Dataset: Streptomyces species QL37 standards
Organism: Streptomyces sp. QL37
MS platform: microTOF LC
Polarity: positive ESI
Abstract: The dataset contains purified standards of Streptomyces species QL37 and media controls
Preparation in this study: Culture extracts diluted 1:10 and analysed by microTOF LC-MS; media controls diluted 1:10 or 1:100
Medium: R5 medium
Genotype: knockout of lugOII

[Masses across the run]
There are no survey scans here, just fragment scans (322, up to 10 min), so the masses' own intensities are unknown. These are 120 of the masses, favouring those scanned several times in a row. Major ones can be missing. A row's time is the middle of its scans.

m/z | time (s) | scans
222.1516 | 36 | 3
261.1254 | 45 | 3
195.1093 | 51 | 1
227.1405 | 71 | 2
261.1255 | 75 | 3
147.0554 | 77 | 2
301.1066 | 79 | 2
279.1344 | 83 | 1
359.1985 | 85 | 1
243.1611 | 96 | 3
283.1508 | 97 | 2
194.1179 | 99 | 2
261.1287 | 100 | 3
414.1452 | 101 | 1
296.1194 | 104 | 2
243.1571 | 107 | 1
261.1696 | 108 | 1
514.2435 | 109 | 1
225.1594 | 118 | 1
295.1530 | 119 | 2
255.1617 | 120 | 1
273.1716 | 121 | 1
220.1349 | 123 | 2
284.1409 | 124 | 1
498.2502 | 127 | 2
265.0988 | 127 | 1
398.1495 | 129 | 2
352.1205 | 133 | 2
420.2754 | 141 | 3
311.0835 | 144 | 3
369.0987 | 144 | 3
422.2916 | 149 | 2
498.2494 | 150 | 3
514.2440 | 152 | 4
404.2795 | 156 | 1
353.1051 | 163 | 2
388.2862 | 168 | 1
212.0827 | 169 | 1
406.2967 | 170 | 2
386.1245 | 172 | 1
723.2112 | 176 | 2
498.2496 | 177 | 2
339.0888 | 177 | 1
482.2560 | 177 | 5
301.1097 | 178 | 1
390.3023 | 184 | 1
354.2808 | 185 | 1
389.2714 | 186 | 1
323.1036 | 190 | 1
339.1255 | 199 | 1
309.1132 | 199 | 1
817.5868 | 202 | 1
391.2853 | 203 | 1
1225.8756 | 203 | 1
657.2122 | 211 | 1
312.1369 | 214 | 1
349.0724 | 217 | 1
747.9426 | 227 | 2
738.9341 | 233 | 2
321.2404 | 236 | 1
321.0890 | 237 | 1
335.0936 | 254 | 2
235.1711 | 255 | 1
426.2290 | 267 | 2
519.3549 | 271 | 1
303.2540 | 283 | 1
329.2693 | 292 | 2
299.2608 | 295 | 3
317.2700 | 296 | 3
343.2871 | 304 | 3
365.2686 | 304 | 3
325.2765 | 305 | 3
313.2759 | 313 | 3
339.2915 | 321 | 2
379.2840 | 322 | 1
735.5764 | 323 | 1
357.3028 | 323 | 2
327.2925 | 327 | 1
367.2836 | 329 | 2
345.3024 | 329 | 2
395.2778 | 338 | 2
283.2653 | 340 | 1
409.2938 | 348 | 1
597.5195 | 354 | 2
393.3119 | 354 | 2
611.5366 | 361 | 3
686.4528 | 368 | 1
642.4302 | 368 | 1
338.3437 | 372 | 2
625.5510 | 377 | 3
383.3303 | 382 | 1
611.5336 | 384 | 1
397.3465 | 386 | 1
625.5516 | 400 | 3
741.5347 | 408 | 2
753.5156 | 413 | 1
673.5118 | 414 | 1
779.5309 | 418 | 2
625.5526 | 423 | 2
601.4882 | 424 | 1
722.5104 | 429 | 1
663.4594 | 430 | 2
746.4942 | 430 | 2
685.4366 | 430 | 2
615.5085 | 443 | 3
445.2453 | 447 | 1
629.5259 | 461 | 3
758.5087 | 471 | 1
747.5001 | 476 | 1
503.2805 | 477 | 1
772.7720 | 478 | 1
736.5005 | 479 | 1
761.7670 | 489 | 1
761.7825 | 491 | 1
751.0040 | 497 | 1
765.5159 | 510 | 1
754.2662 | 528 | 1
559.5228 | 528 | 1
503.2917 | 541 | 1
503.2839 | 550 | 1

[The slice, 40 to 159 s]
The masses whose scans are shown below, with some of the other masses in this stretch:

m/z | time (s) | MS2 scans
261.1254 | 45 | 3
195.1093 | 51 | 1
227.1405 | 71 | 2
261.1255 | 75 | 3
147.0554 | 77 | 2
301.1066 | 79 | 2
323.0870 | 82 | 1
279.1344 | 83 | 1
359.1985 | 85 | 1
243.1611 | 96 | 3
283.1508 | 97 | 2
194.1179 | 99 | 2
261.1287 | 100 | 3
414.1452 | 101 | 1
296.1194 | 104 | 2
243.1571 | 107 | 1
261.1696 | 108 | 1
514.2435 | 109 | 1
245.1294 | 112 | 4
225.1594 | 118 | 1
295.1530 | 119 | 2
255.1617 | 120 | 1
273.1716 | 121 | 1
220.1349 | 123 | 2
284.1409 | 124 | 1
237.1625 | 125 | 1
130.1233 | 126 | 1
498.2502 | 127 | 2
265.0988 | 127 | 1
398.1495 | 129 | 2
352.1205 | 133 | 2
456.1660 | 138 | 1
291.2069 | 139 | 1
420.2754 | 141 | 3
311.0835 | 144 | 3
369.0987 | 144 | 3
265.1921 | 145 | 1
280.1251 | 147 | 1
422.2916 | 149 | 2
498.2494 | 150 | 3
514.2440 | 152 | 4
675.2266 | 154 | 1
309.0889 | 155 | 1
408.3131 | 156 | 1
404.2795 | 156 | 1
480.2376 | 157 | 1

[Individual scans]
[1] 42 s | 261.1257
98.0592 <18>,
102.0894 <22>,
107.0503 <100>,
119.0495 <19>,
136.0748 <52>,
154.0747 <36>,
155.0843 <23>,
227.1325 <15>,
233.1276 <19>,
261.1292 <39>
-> [M+H]+ of C14H16N2O3; a weak lead is cyclo(tyrosyl-prolyl), O=C1NC(Cc2ccc(O)cc2)C(=O)N2CCCC12 or something close to it. Estimated probability 0.56. Likely class: Carboxylic acids and derivatives.
Peak assignments:
- 98.0592 C5H8NO+
- 102.0894 C5H12NO+
- 107.0503 C7H7O+
- 119.0495 C8H7O+
- 136.0748 C8H10NO+
- 155.0843 C12H11+
- 233.1276 C13H17N2O2+ loss of CO

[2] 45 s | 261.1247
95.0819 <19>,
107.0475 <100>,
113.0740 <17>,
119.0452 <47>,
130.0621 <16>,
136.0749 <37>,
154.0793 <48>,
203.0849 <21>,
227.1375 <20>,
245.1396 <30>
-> [M+H]+ of C14H16N2O3; a weak lead is cyclo(tyrosyl-prolyl), O=C1NC(Cc2ccc(O)cc2)C(=O)N2CCCC12 or something close to it. Estimated probability 0.68.
Peak assignments:
- 107.0475 C7H7O+
- 119.0452 C3H7N2O3+
- 136.0749 C8H10NO+
Chance of each structure for C14H16N2O3 [M+H]+:
- cyclo(tyrosyl-prolyl), O=C1NC(Cc2ccc(O)cc2)C(=O)N2CCCC12 36%
- something else 64%

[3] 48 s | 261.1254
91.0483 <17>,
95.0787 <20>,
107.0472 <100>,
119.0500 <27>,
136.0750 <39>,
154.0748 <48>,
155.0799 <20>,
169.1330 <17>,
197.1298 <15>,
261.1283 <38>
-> [M+H]+ of C14H16N2O3; a weak lead is cyclo(tyrosyl-prolyl), O=C1NC(Cc2ccc(O)cc2)C(=O)N2CCCC12 or something close to it. Estimated probability 0.56.
Peak assignments:
- 91.0483 C2H7N2O2+
- 107.0472 C7H7O+
- 119.0500 C8H7O+
- 136.0750 C8H10NO+

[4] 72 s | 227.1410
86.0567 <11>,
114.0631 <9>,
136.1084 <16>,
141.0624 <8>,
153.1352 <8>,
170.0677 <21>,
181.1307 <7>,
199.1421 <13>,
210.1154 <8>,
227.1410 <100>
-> Best ion formula, uncertain: C11H19N2O3+. A better scan would help confirm this.

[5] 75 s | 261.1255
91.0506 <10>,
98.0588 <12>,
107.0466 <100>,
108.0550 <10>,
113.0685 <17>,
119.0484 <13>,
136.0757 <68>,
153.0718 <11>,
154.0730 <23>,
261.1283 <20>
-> C14H16N2O3, [M+H]+: cyclo(tyrosyl-prolyl) or an isomer (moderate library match). O=C1NC(Cc2ccc(O)cc2)C(=O)N2CCCC12. Belongs to Carboxylic acids and derivatives.
Peak assignments:
- 91.0506 C2H7N2O2+
- 98.0588 C5H8NO+
- 107.0466 C2H7N2O3+
- 119.0484 C8H7O+
- 136.0757 C8H10NO+

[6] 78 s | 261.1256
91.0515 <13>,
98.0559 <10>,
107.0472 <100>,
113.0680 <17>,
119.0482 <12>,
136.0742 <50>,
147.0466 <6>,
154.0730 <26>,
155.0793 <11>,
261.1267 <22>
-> C14H16N2O3, seen as [M+H]+. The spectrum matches cyclo(tyrosyl-prolyl), O=C1NC(Cc2ccc(O)cc2)C(=O)N2CCCC12 (MSI level 2). Compound class: Carboxylic acids and derivatives.
Peak assignments:
- 91.0515 C2H7N2O2+
- 119.0482 C8H7O+
- 136.0742 C8H10NO+ tyrosine immonium

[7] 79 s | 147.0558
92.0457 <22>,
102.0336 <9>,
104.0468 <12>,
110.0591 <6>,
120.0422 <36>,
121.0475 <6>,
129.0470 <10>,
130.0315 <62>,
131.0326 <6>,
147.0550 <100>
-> Best ion formula, uncertain: C8H7N2O+. The call may need more than this one scan.

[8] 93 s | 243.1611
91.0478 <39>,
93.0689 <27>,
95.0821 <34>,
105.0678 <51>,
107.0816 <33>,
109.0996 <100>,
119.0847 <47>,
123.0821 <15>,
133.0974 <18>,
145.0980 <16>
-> Best ion formula, uncertain: C13H23O4+. Estimated probability 0.54.
Peak assignments:
- 93.0689 C7H9+
- 109.0996 C8H13+
- 119.0847 C9H11+
- 123.0821 C8H11O+

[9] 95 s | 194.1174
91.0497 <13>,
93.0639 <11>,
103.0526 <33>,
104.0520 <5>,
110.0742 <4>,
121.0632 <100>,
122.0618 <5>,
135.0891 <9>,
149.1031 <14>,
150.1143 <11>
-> Ion formula C11H16NO2+; adduct and structure open. Estimated probability 0.90.
Peak assignments:
- 103.0526 C8H7+ loss of C3H9NO2
- 121.0632 C8H9O+ loss of C3H7NO
- 122.0618 C7H8NO+ loss of C4H8O

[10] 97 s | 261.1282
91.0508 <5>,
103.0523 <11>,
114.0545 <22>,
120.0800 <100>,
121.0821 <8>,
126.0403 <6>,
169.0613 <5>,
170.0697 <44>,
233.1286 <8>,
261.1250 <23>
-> Ion formula C14H17N2O3+; adduct and structure open. Estimated probability 1.00. Likely class: Carboxylic acids and derivatives.
Peak assignments:
- 91.0508 C2H7N2O2+
- 103.0523 C8H7+
- 114.0545 C5H8NO2+
- 120.0800 C8H10N+
- 169.0613 C7H9N2O3+ loss of C7H8
- 233.1286 C13H17N2O2+ loss of CO
- 261.1250 precursor

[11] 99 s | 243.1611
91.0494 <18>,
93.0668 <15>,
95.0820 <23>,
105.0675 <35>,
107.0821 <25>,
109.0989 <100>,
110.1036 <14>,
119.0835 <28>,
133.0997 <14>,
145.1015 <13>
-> Best ion formula, uncertain: C13H23O4+. Some main peaks are unassigned, so the spectrum may be mixed.

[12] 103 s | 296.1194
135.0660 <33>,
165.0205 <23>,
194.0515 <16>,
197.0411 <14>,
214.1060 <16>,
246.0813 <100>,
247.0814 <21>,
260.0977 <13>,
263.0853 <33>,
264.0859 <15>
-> Best ion formula, uncertain: C12H18N5O2S+. Estimated probability 0.61.
Peak assignments:
- 135.0660 C6H7N4+
- 246.0813 C11H12N5S+
- 260.0977 C12H14N5S+ loss of 2 H2O

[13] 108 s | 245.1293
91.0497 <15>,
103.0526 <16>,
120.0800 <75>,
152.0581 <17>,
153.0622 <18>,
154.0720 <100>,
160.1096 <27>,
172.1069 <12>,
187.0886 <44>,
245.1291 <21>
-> [M+H]+ of C14H16N2O2; a weak lead is cyclo(L-Phe-D-Pro), O=C1NC(Cc2ccccc2)C(=O)N2CCCC12 or something close to it. Estimated probability 0.56. Likely class: Carboxylic acids and derivatives.
Peak assignments:
- 91.0497 C2H7N2O2+
- 103.0526 C8H7+
- 120.0800 C8H10N+
- 187.0886 C11H11N2O+ loss of C3H6O

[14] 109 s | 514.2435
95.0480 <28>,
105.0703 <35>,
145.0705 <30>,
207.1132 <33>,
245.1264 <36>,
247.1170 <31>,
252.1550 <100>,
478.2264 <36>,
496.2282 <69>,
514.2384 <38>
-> Losses from the precursor: H2O to 496.2282. By mass alone: 105.0703 C8H9+.

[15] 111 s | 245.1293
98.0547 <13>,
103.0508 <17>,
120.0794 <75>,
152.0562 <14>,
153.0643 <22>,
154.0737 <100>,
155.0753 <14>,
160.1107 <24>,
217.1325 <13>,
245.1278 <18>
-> Ion formula C14H17N2O2+; adduct and structure open. Estimated probability 1.00. Likely class: Carboxylic acids and derivatives.
Peak assignments:
- 103.0508 C3H7N2O2+
- 120.0794 C8H10N+
- 153.0643 C7H9N2O2+ loss of C7H8
- 160.1107 C11H14N+ loss of C3H3NO2
- 217.1325 C13H17N2O+ loss of CO
- 245.1278 precursor

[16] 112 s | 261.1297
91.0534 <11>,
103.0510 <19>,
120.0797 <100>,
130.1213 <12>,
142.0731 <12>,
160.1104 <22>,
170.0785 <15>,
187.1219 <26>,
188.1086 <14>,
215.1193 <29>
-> Tentative formulas, best first: C11H21N2O3S+, score 0.08.

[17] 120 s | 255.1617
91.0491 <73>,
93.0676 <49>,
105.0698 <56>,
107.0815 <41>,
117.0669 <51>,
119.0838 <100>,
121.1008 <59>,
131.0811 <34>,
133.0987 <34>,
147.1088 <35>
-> Best ion formula, uncertain: C14H23O4+. Some main peaks are unassigned, so the spectrum may be mixed.

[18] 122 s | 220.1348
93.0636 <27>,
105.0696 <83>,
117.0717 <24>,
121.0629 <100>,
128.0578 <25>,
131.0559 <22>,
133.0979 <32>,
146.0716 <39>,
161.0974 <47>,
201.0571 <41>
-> Ion C13H18NO2+, likely [M+H]+ of C13H17NO2; structure open. Estimated probability 0.80.
Peak assignments:
- 105.0696 C8H9+
- 117.0717 C9H9+
- 121.0629 C8H9O+ loss of C5H9NO
- 161.0974 C11H13O+ loss of C2H5NO
Chance of each structure for C13H17NO2 [M+H]+:
- N-(8-methoxy-1,2,3,4-tetrahydronaphthalen-2-yl)acetamide, COc1cccc2c1CC(NC(C)=O)CC2 22%
- N-(5-methoxy-1,2,3,4-tetrahydronaphthalen-2-yl)acetamide, COc1cccc2c1CCC(NC(C)=O)C2 3%
- something else 75%

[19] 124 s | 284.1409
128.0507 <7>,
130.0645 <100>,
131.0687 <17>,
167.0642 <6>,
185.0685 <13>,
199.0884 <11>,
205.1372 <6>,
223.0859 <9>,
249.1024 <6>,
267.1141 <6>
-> Ion C16H18N3O2+, likely [M+H]+ of C16H17N3O2; structure open. Estimated probability 0.95. Likely class: Indoles and derivatives.
Peak assignments:
- 128.0507 C9H6N+
- 130.0645 C9H8N+
- 199.0884 C12H11N2O+ loss of C4H7NO
- 223.0859 C14H11N2O+ loss of C2H7NO
- 249.1024 C16H13N2O+ loss of H2O + NH3
- 267.1141 C16H15N2O2+ loss of NH3

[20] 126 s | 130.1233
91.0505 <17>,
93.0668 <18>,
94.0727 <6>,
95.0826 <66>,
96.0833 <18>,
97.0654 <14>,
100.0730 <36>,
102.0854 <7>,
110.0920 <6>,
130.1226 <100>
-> Best ion formula, uncertain: C7H16NO+.

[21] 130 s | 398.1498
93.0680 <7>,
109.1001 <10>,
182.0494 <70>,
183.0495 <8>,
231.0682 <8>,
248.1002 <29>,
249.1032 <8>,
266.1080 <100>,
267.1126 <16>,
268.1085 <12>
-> Ion C16H24N5O5S+, likely [M+H]+ of C16H23N5O5S; structure open. Estimated probability 0.74. Likely class: Purine nucleosides.
Peak assignments:
- 93.0680 C7H9+
- 109.1001 C8H13+
- 266.1080 C11H16N5OS+
Chance of each structure for C16H23N5O5S [M+H]+:
- 2-Methylthioribosyl-trans-zeatin, CSc1nc(NCC=C(C)CO)c2ncn(C3OC(CO)C(O)C3O)c2n1 39%
- CSc1nc(NC(O)C=C(C)C)c2ncn(C3OC(CO)C(O)C3O)c2n1 10%
- C=C(C)CC(O)Nc1nc(SC)nc2c1ncn2C1OC(CO)C(O)C1O 4%
- CSc1nc(NC=CCCCO)c2ncn(C3OC(CO)C(O)C3O)c2n1 3%
- something else 44%

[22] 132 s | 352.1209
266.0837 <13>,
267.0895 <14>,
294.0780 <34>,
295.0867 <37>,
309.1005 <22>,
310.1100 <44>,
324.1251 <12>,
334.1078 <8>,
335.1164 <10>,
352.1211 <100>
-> Best ion formula, uncertain: C20H18NO5+. Estimated probability 0.59.
Peak assignments:
- 266.0837 C16H12NO3+ loss of C4H6O2
- 294.0780 C17H12NO4+ loss of C3H6O
- 310.1100 C18H16NO4+ loss of C2H2O
- 324.1251 C19H18NO4+ loss of CO
- 334.1078 C20H16NO4+ loss of H2O
- 352.1211 precursor

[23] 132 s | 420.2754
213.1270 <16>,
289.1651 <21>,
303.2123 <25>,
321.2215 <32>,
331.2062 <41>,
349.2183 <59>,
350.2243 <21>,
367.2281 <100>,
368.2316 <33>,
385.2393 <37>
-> Ion formula C24H38NO5+; adduct and structure open. Estimated probability 1.00. Likely class: Steroids and steroid derivatives.
Peak assignments:
- 213.1270 C15H17O+
- 303.2123 C23H27+
- 321.2215 C23H29O+
- 331.2062 C24H27O+
- 349.2183 C24H29O2+
- 367.2281 C24H31O3+ loss of 2 H2O + NH3
- 385.2393 C24H33O4+ loss of H2O + NH3

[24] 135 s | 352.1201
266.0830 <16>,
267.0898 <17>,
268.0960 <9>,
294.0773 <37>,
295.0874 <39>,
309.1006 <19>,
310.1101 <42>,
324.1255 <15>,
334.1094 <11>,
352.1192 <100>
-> Best ion formula, uncertain: C20H18NO5+. Estimated probability 0.59.
Peak assignments:
- 266.0830 C16H12NO3+ loss of C4H6O2
- 268.0960 C16H14NO3+ loss of C4H4O2
- 294.0773 C17H12NO4+ loss of C3H6O
- 310.1101 C18H16NO4+ loss of C2H2O
- 324.1255 C19H18NO4+ loss of CO
- 334.1094 C20H16NO4+ loss of H2O
- 352.1192 precursor

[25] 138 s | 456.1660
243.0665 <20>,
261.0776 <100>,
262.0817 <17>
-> Tentative formulas, best first: C19H26N3O10+, score 0.09.

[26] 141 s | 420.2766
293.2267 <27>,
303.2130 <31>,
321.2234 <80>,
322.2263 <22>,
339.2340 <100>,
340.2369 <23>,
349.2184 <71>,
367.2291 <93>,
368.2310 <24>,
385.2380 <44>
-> [M+NH4]+ of C24H34O5; probably Dehydrocholic acid, CC(CCC(=O)O)C1CCC2C3C(=O)CC4CC(=O)CCC4(C)C3CC(=O)C12C or a near isomer. Estimated probability 0.84. Likely class: Steroids and steroid derivatives.
Peak assignments:
- 293.2267 C22H29+
- 321.2234 C23H29O+
- 339.2340 C23H31O2+
- 349.2184 C24H29O2+
- 367.2291 C24H31O3+ loss of 2 H2O + NH3
- 385.2380 C24H33O4+ loss of H2O + NH3
Chance of each structure for C24H34O5 [M+NH4]+:
- Dehydrocholic acid, CC(CCC(=O)O)C1CCC2C3C(=O)CC4CC(=O)CCC4(C)C3CC(=O)C12C 35%
- CC(CCC(=O)O)C1CCC2C3CC(=O)C4CC(=O)CCC4(C)C3CC(=O)C12C 17%
- 3,12,15-Trioxo-5beta-cholan-24-oic Acid, CC(CCC(=O)O)C1CC(=O)C2C3CCC4CC(=O)CCC4(C)C3CC(=O)C12C 8%
- CC12C(=O)CC3C(C(=O)CC4(C)CC(=O)CCC34C)C1CCC2CCCC(=O)O 4%
- something else 36%

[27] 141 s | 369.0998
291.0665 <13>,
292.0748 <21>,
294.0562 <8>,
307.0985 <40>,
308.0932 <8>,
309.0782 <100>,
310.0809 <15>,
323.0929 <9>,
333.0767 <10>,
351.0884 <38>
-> Ion C20H17O7+, likely [M+H]+ of C20H16O7; structure open. Estimated probability 0.82.
Peak assignments:
- 291.0665 C18H11O4+ loss of C2H6O3
- 307.0985 C19H15O4+ loss of CH2O3
- 309.0782 C18H13O5+ loss of C2H4O2
- 323.0929 C19H15O5+ loss of CH2O2
- 333.0767 C20H13O5+ loss of 2 H2O
- 351.0884 C20H15O6+ loss of H2O

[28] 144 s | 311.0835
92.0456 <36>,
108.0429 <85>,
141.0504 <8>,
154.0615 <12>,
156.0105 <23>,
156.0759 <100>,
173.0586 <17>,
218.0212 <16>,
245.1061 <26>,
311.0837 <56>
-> Sulfadimethoxine, C12H14N4O4S, [M+H]+, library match (level 2). SMILES COc1cc(NS(=O)(=O)c2ccc(N)cc2)nc(OC)n1. Class: Benzenoids > Benzene and substituted derivatives.
Peak assignments:
- 154.0615 C6H8N3O2+ (piece *Nc1cc(OC)nc(OC)n1)
- 156.0105 C6H6NO2S+ (piece *S(=O)(=O)c1ccc(N)cc1)
- 156.0759 C6H10N3O2+ (piece *Nc1cc(OC)nc(OC)n1)
- 245.1061 C12H13N4O2+ loss of H2O2S
- 311.0837 precursor

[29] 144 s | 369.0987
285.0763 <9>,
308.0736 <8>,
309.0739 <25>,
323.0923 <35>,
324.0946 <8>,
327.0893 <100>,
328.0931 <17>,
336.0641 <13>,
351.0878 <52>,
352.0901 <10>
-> Ion C20H17O7+, likely [M+H]+ of C20H16O7; structure open. Estimated probability 0.89.
Peak assignments:
- 285.0763 C16H13O5+ loss of C4H4O2
- 309.0739 C18H13O5+ loss of C2H4O2
- 323.0923 C19H15O5+ loss of CH2O2
- 327.0893 C18H15O6+ loss of C2H2O
- 351.0878 C20H15O6+ loss of H2O

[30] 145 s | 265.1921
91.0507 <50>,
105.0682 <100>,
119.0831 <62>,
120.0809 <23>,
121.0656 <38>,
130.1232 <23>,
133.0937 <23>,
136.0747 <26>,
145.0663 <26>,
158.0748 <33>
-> Tentative formulas, best first: C15H25N2O2+, score 0.36.

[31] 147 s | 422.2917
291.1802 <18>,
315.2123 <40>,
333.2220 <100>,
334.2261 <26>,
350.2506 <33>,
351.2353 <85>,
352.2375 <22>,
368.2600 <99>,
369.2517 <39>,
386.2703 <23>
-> Ion C24H40NO5+, likely [M+H]+ of C24H39NO5; structure open. Estimated probability 0.82. Likely class: Steroids and steroid derivatives.
Peak assignments:
- 333.2220 C24H29O+
- 350.2506 C24H32NO+
- 351.2353 C24H31O2+
- 368.2600 C24H34NO2+ loss of 3 H2O
- 386.2703 C24H36NO3+ loss of 2 H2O

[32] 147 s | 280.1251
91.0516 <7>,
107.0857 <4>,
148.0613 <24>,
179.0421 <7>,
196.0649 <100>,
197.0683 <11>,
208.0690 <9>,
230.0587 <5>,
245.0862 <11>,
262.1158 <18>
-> Ion C12H18N5OS+, likely [M+H]+ of C12H17N5OS; structure open. Estimated probability 0.92. Likely class: Imidazopyrimidines.
Peak assignments:
- 107.0857 C8H11+
- 148.0613 C6H6N5+
- 196.0649 C7H10N5S+ loss of C5H8O
- 245.0862 C12H13N4S+ loss of H2O + NH3

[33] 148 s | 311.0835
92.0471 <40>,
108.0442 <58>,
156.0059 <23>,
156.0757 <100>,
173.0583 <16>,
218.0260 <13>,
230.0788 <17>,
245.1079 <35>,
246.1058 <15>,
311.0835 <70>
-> Level 3: C12H14N4O4S | [M+H]+ | Sulfadimethoxine or isomer | COc1cc(NS(=O)(=O)c2ccc(N)cc2)nc(OC)n1. (Benzene and substituted derivatives).
Peak assignments:
- 108.0442 C6H6NO+
- 156.0757 C6H10N3O2+
- 218.0260 C11H8NO2S+ loss of CH7N3O2
- 311.0835 precursor

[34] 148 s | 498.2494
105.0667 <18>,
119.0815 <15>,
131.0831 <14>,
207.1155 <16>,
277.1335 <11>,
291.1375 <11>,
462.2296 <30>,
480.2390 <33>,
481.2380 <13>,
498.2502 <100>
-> Losses from the precursor: H2O to 480.2390, 2 H2O to 462.2296. Tentative formulas, best first: C26H37NNaO7+, score 0.58. The first would be C26H37NO7 as [M+Na]+. Assuming C26H37NNaO7+: assigned product ions: 480.2390 C26H35NNaO6+, 291.1375 C18H20NaO2+.

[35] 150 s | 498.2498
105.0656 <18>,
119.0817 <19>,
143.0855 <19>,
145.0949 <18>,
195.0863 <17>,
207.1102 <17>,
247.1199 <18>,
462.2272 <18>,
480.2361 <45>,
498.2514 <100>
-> Losses from the precursor: H2O to 480.2361, 2 H2O to 462.2272.

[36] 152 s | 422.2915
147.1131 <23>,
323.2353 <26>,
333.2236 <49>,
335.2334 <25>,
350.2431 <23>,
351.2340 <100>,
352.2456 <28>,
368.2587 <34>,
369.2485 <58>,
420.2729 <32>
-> Best ion formula, uncertain: C24H40NO5+. Estimated probability 0.79. Likely class: Steroids and steroid derivatives.
Peak assignments:
- 323.2353 C23H31O+
- 333.2236 C24H29O+
- 351.2340 C24H31O2+
- 352.2456 C20H34NO4+ loss of C4H6O
- 368.2587 C24H34NO2+ loss of 3 H2O

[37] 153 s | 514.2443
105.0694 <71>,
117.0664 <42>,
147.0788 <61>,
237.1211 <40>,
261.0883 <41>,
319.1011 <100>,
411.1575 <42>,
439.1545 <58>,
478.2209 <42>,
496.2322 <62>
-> Losses from the precursor: H2O to 496.2322, 2 H2O to 478.2209. Tentative formulas, best first: C23H36N3O10+, score 0.15.

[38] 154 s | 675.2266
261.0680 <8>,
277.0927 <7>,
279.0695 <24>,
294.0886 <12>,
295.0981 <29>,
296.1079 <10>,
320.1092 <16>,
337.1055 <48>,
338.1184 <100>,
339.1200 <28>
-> The ion at 338.1184 would be the monomer if this is a proton-bound dimer. Tentative formulas, best first: C28H39N2O17+, score 0.17; C40H35O10+, score 0.17.

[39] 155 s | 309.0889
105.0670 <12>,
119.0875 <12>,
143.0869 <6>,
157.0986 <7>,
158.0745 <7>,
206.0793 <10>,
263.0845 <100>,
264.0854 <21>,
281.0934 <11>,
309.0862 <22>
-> Best ion formula, uncertain: C17H13N2O4+. Estimated probability 0.56.
Peak assignments:
- 263.0845 C16H11N2O2+ loss of CH2O2
- 281.0934 C16H13N2O3+ loss of CO
- 309.0862 precursor
Chance of each structure for C17H12N2O4 [M+H]+:
- Flazin, O=C(O)c1cc2c([nH]c3ccccc32)c(-c2ccc(CO)o2)n1 46%
- something else 54%

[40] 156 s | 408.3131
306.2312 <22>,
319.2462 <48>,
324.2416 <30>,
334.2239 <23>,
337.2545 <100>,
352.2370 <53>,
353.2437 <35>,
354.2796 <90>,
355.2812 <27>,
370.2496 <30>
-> [M+H]+ of C24H41NO4; a weak lead is CC(CCC(N)=O)C1CCC2C3C(O)CC4CC(O)CCC4(C)C3CC(O)C12C or something close to it.

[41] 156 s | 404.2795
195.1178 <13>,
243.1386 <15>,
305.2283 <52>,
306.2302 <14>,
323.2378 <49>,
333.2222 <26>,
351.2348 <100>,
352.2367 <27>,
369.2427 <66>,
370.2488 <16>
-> Ion formula C24H38NO4+; adduct and structure open. Estimated probability 1.00. Likely class: Steroids and steroid derivatives.
Peak assignments:
- 195.1178 C15H15+
- 243.1386 C16H19O2+
- 305.2283 C23H29+
- 323.2378 C23H31O+
- 333.2222 C24H29O+
- 351.2348 C24H31O2+ loss of 2 H2O + NH3
- 369.2427 C24H33O3+ loss of H2O + NH3
Chance of each structure for C24H34O4 [M+NH4]+:
- 3,12-Dioxo-5beta-chol-14-en-24-oic Acid, CC(CCC(=O)O)C1CC=C2C3CCC4CC(=O)CCC4(C)C3CC(=O)C21C 27%
- something else 73%

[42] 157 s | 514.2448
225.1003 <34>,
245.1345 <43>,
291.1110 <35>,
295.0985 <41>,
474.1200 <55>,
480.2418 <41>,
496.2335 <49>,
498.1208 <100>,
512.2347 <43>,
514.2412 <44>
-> Losses from the precursor: H2O to 496.2335.

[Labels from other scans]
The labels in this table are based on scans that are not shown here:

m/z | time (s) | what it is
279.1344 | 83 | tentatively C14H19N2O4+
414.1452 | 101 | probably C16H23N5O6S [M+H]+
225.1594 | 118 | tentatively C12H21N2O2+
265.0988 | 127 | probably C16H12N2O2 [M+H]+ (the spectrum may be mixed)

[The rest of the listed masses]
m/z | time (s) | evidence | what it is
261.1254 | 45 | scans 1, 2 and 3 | tentatively cyclo(tyrosyl-prolyl) or an isomer, C14H16N2O3 [M+H]+
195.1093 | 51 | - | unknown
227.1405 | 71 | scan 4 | tentatively C11H19N2O3+
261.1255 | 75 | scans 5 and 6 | putatively cyclo(tyrosyl-prolyl), C14H16N2O3 [M+H]+
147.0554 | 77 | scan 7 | tentatively C8H7N2O+
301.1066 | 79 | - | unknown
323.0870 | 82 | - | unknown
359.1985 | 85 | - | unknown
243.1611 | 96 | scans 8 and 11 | tentatively C13H23O4+
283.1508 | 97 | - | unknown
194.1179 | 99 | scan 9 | C11H16NO2+
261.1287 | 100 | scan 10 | C14H17N2O3+
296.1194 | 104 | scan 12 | tentatively C12H18N5O2S+
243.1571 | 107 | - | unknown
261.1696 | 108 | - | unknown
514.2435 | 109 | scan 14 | unknown
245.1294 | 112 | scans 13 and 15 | tentatively cyclo(L-Phe-D-Pro) or an isomer, C14H16N2O2 [M+H]+
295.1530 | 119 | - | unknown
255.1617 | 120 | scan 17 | tentatively C14H23O4+ (the spectrum may be mixed)
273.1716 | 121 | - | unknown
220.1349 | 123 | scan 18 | probably C13H17NO2 [M+H]+
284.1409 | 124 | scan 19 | probably C16H17N3O2 [M+H]+
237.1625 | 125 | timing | probably [M+NH4]+ of the molecule that gives 220.1349 (C13H17NO2)
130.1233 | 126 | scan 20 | tentatively C7H16NO+
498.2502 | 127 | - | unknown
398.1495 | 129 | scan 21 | probably C16H23N5O5S [M+H]+
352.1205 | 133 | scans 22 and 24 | tentatively C20H18NO5+
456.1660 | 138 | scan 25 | unknown
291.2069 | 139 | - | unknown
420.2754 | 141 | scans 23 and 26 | likely Dehydrocholic acid or an isomer, C24H34O5 [M+NH4]+
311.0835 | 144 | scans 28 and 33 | putatively Sulfadimethoxine, C12H14N4O4S [M+H]+, often an added standard
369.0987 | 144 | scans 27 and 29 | probably C20H16O7 [M+H]+
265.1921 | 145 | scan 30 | unknown
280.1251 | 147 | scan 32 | probably C12H17N5OS [M+H]+
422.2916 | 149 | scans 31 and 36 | probably C24H39NO5 [M+H]+
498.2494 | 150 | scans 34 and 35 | unknown
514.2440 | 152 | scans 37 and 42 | unknown
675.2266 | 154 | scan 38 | unknown
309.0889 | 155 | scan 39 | tentatively C17H13N2O4+
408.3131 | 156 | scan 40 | tentatively CC(CCC(N)=O)C1CCC2C3C(O)CC4CC(O)CCC4(C)C3CC(O)C12C or an isomer, C24H41NO4 [M+H]+
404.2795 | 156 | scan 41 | C24H38NO4+
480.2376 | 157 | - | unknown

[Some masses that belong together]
- At 123 s, 2 masses probably come from one molecule, C13H17NO2: 220.1349 [M+H]+ and 237.1625 [M+NH4]+.